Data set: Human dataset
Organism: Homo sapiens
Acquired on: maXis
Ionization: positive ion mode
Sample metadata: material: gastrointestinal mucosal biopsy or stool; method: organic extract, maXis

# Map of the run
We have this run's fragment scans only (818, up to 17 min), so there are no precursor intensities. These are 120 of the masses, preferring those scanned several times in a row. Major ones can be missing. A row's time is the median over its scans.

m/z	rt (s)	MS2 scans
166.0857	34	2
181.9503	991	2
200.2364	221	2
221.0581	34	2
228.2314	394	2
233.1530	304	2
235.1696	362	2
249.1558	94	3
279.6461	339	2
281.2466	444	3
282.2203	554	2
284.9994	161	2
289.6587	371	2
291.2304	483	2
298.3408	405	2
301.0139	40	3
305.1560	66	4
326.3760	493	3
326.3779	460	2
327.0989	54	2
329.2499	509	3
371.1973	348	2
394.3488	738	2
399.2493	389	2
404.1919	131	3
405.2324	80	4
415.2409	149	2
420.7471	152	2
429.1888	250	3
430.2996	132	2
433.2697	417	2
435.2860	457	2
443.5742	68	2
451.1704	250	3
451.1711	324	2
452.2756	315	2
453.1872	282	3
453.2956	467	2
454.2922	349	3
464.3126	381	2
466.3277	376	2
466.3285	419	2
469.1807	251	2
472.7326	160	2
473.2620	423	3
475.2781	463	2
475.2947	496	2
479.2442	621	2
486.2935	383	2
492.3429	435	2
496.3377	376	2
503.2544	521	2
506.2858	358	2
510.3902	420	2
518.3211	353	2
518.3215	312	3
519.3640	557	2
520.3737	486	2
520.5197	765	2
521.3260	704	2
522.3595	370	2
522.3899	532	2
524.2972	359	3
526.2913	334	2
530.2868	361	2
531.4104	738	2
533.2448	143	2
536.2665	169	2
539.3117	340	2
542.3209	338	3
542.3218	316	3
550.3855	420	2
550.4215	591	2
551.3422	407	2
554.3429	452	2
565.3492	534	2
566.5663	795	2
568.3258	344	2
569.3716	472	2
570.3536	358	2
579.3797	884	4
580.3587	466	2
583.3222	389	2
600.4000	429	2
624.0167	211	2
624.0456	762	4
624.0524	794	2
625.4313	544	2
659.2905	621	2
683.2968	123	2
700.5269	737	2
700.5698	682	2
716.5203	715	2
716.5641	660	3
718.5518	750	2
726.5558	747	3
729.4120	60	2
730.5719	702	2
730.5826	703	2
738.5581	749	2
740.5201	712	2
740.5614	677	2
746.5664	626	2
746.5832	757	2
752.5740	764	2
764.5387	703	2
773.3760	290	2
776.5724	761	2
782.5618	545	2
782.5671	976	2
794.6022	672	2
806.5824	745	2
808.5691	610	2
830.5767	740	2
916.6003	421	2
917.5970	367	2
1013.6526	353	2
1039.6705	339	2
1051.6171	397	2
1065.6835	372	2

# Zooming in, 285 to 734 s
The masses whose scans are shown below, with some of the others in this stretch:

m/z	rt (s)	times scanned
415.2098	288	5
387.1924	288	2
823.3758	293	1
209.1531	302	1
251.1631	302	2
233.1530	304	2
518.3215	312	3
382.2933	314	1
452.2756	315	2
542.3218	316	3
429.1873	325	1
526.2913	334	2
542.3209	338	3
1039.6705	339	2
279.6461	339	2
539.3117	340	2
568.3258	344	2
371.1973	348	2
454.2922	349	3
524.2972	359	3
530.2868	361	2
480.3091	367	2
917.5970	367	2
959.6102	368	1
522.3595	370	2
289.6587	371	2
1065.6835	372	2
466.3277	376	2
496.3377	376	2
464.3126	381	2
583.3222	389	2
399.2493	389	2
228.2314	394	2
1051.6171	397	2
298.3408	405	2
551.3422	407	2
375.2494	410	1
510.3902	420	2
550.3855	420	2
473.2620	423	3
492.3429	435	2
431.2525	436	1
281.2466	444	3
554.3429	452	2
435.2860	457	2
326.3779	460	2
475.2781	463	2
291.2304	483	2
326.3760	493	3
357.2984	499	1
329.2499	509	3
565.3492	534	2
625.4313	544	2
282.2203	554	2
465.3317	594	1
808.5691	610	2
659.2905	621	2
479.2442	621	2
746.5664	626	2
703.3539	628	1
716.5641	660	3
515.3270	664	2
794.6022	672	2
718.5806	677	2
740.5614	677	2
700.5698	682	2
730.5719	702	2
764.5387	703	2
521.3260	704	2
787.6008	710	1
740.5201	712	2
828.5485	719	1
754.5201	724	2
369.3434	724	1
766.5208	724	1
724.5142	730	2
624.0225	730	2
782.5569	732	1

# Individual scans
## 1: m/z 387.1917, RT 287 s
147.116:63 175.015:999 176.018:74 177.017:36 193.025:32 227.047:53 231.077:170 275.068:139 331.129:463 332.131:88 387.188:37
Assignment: Ion formula probably C19H32O6P+.
Fragment ions: m/z 387.188 precursor; m/z 331.129 C15H24O6P+; m/z 275.068 C11H16O6P+; m/z 231.077 C10H16O4P+; m/z 227.047 C10H12O4P+; m/z 175.015 C6H8O4P+; m/z 147.116 C11H15+
Candidates for C19H31O6P [M+H]+, with the chance of each: CC(C)(C)c1ccc(OP2(=O)OCC(CO)(CO)CO2)c(C(C)(C)C)c1 (in silico), p=0.18; other, p=0.82

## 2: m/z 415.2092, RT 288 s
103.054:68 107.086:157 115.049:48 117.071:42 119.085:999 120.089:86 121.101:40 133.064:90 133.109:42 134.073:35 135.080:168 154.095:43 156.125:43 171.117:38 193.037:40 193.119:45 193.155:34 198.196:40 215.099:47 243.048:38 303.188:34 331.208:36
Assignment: Ion formula probably C24H31O6+.
Fragment ions: m/z 135.080 C9H11O+; m/z 133.064 C9H9O+; m/z 121.101 C9H13+; m/z 119.085 C9H11+; m/z 103.054 C8H7+

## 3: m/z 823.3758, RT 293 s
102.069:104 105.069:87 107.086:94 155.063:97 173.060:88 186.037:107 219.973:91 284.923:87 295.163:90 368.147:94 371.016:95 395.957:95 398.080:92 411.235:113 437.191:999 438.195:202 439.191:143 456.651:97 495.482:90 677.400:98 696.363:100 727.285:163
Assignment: Small ions: 107.086 C8H11+, 105.069 C8H9+. No formula scored well. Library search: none.

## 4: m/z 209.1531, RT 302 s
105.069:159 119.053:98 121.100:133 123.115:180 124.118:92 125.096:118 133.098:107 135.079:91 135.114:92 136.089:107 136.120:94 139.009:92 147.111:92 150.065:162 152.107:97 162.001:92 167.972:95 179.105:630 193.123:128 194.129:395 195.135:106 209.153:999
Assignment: Ion formula probably C13H21O2+.

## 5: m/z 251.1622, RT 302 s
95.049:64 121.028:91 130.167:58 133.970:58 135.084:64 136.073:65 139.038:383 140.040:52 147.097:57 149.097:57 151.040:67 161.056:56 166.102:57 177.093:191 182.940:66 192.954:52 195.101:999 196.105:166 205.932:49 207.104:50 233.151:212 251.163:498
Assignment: Ion formula probably C15H23O3+. A better scan would help confirm this.
Fragment ions: m/z 251.163 precursor; m/z 195.101 C11H15O3+; m/z 139.038 C7H7O3+; m/z 121.028 C7H5O2+; m/z 95.049 C6H7O+

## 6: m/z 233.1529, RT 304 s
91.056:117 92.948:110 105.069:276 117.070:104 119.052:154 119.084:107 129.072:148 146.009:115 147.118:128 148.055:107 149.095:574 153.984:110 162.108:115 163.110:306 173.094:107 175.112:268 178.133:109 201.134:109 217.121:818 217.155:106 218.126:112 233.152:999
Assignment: The ion is C15H21O2+. A better scan would help confirm this.

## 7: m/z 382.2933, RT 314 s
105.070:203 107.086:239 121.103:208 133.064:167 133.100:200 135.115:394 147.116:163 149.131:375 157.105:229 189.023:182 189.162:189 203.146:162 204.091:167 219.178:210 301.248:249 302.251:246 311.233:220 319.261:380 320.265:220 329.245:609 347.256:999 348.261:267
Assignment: The ion is C22H40NO4+. Much of the strong signal is not assigned to this ion.

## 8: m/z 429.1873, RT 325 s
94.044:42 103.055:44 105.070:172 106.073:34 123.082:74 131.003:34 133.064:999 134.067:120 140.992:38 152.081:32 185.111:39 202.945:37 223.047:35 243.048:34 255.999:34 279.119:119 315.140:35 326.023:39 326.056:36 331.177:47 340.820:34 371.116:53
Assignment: Ion formula probably C22H30NaO7+.
Fragment ions: m/z 279.119 C13H20NaO5+; m/z 133.064 C9H9O+; m/z 105.070 C8H9+; m/z 103.055 C8H7+

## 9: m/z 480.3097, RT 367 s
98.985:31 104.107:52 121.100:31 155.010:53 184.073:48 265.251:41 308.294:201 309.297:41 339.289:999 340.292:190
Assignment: Level 3: LPE 18:1 | C23H46NO7P | [M+H]+.
Fragment ions: m/z 339.289 C21H39O3+; m/z 308.294 C20H38NO+; m/z 265.251 C18H33O+; m/z 155.010 C3H8O5P+

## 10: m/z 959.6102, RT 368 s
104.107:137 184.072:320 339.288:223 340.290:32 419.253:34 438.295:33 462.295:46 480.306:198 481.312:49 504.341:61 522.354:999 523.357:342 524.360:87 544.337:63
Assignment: Appears at about the same time as scan 9, and together they fit one molecule, C23H46NO7P, as [M+H]+ there and [2M+H]+ here. That would make the ion C46H93N2O14P2+.

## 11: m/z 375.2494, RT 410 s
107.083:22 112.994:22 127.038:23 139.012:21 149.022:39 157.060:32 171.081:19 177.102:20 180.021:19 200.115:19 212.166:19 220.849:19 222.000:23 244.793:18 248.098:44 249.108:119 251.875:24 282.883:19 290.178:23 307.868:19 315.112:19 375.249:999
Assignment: Ion formula probably C21H36NaO4+.

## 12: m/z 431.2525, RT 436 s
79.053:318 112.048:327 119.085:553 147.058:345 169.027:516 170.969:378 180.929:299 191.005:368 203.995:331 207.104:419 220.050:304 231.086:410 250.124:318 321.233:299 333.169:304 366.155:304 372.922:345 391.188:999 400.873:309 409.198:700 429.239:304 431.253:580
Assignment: Small ions: 119.085 C9H11+, 79.053 C6H7+. No formula scored well. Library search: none.

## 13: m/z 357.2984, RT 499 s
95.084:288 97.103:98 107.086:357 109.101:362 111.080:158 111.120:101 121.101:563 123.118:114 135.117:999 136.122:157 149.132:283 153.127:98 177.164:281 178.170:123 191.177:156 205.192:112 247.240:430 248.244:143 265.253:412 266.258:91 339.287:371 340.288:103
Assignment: Mass differences fit H2O to 339.287. Small ions: 153.127 C10H17O+, 149.132 C11H17+, 135.117 C10H15+, 121.101 C9H13+, 111.080 C7H11O+, 109.101 C8H13+. No formula scored well. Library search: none.

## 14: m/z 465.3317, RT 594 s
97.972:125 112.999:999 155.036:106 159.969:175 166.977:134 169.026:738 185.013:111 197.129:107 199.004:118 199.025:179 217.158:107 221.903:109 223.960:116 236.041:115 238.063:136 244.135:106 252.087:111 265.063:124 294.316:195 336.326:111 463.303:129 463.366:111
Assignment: No formula scored well. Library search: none.

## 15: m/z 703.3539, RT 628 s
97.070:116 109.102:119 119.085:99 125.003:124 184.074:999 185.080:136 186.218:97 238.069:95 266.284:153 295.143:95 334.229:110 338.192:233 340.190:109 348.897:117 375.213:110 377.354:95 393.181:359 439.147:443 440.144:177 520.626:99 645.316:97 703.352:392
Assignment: Small ions: 119.085 C9H11+, 109.102 C8H13+. No formula scored well. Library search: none.

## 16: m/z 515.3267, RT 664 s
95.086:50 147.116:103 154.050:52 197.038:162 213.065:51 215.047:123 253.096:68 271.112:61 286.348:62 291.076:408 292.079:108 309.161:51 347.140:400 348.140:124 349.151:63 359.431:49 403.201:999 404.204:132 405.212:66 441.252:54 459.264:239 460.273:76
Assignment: Likely formula C31H47O4P ([M+H]+, ion C31H48O4P+).
Fragment ions: m/z 459.264 C27H40O4P+; m/z 403.201 C23H32O4P+; m/z 347.140 C19H24O4P+; m/z 309.161 C17H26O3P+; m/z 291.076 C15H16O4P+; m/z 271.112 C20H15O+; m/z 215.047 C9H12O4P+; m/z 147.116 C11H15+; m/z 95.086 C7H11+
Candidates for C31H47O4P [M+H]+, with the chance of each: CC(=O)CP(=O)(Oc1ccc(C(C)(C)C)cc1C(C)(C)C)Oc1ccc(C(C)(C)C)cc1C(C)(C)C (in silico), p=0.06; CC(C)(C)c1cc2c(c(C(C)(C)C)c1)OP(=O)(O)Oc1c(cc(C(C)(C)C)cc1C(C)(C)C)CCC2, p=0.06; other, p=0.88

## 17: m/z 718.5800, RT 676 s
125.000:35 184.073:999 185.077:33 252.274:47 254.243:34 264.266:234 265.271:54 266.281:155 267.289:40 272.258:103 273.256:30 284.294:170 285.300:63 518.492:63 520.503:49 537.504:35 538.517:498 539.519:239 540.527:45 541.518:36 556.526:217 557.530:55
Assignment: Mass differences fit C6H10O5 to 556.526, C6H12O6 to 538.517. No formula scored well. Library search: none.

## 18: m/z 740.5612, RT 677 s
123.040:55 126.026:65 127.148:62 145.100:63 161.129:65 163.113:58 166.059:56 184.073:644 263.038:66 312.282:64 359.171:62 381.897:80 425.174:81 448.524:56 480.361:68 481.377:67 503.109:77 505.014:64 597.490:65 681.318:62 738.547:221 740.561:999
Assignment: Small ions: 145.100 C11H13+, 127.148 C9H19+. No formula scored well. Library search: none.

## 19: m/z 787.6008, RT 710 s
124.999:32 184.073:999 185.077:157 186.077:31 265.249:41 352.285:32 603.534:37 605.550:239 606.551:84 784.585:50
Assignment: The ion is C44H85NO8P+. The selected precursor is its M+1 isotope peak.

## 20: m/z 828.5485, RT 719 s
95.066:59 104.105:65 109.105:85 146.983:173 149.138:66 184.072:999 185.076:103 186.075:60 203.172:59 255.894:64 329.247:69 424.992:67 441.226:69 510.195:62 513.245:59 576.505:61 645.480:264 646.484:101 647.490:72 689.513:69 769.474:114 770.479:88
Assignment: Tentatively the lipid PC 40:9 (C48H78NO8P, [M+H]+).
Fragment ions: m/z 329.247 C22H33O2+; m/z 184.072 C5H15NO4P+; m/z 146.983 C4H4O4P+

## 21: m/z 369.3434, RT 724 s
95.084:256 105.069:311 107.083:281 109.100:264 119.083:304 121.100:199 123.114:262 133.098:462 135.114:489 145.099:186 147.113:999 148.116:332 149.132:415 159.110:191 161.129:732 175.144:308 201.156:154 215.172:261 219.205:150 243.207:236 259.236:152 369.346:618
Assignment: Small ions: 149.132 C11H17+, 105.069 C8H9+. No formula scored well. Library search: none.

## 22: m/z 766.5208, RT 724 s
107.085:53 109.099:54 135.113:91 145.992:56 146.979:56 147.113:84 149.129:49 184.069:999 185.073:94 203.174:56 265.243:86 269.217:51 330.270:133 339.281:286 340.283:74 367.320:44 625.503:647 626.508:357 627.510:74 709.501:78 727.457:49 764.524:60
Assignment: Mass differences fit C2H8NO4P to 625.503. Small ions: 135.113 C5H15N2O2+, 107.085 C8H11+. No formula scored well. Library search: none.

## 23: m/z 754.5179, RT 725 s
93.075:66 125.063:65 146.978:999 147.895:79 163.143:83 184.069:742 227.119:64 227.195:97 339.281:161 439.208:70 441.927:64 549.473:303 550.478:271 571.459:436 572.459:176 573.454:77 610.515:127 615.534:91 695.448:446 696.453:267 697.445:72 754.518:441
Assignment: Small ions: 163.143 C7H19N2O2+. No formula scored well. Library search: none.

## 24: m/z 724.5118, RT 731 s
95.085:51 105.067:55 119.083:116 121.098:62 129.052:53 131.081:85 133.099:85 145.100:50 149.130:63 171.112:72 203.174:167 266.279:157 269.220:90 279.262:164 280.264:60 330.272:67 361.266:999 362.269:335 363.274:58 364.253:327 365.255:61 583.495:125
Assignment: Mass differences fit C2H8NO4P to 583.495. Small ions: 131.081 C5H11N2O2+, 95.085 C7H11+. No formula scored well. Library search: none.

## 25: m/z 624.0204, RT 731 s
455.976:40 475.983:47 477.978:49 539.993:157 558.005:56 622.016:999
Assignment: Likely inorganic or metal-containing ion.

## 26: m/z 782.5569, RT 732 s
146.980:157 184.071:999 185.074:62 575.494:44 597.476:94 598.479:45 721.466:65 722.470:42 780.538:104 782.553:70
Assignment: Ion formula probably C44H79NO8P+. The selected precursor is its M+2 isotope peak.

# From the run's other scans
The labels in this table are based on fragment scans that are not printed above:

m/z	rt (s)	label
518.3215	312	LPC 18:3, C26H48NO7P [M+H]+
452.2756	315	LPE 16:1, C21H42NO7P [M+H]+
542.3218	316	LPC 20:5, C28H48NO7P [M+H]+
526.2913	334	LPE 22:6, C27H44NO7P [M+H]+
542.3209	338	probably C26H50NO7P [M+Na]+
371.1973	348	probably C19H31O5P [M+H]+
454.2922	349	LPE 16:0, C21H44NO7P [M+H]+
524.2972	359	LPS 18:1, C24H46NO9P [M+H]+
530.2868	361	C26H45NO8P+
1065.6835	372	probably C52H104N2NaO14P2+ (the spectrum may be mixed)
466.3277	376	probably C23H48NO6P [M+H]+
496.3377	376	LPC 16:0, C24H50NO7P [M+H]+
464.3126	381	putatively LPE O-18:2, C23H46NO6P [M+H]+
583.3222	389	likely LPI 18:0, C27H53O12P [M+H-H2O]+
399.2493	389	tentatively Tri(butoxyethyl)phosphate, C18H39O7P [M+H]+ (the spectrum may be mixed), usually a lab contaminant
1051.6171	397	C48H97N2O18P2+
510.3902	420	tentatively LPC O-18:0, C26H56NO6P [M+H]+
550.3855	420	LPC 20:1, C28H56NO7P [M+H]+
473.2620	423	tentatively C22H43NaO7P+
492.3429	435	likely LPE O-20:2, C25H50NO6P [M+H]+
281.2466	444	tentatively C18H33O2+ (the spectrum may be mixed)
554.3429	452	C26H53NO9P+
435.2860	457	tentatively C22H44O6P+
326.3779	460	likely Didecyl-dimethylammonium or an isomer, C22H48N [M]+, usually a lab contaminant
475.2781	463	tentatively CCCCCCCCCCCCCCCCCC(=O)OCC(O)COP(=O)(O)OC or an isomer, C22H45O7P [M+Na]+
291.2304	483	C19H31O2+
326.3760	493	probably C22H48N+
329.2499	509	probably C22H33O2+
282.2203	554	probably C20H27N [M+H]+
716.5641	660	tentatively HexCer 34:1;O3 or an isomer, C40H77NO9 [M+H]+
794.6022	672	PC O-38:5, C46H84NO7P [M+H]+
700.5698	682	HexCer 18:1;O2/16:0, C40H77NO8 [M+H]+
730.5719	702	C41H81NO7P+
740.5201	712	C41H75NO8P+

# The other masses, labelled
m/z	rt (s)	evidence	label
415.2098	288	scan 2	tentatively C24H31O6+
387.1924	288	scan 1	tentatively C19H32O6P+
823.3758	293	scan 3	not assigned
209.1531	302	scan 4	tentatively C13H21O2+
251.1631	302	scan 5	tentatively C15H23O3+
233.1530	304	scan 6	probably C15H21O2+
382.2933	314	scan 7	probably C22H40NO4+ (the spectrum may be mixed)
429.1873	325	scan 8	tentatively C22H30NaO7+
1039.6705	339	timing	probably [2M+H]+ of the molecule that gives 542.3209 (C26H50NO7P)
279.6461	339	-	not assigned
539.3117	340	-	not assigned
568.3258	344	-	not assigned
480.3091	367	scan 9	LPE 18:1, C23H46NO7P [M+H]+
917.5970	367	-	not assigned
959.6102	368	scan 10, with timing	probably [2M+H]+ of the molecule that gives 480.3091 (LPE 18:1)
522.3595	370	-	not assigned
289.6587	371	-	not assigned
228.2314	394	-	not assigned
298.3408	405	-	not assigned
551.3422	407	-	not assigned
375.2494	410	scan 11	tentatively C21H36NaO4+
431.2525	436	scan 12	not assigned
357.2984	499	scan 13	not assigned
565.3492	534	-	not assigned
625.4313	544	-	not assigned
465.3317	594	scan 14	not assigned
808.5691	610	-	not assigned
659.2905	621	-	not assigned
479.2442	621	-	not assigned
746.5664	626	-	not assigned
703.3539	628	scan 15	not assigned
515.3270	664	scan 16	probably C31H47O4P [M+H]+
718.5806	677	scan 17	not assigned
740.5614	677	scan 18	not assigned
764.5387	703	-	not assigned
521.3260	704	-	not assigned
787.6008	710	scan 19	perhaps an isotope peak of C44H85NO8P+
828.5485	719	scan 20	tentatively PC 40:9, C48H78NO8P [M+H]+
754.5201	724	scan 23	not assigned
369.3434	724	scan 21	not assigned
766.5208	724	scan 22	not assigned
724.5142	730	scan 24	not assigned
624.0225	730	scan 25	probably an inorganic or metal-containing ion
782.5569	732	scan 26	perhaps an isotope peak of C44H79NO8P+

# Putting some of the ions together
- At 338 s, 2 masses probably come from one molecule, C26H50NO7P: 542.3209 [M+Na]+ and 1039.6705 [2M+H]+.
- At 367 s, 2 masses probably come from one molecule, LPE 18:1 (C23H46NO7P): 480.3091 [M+H]+ and 959.6102 [2M+H]+.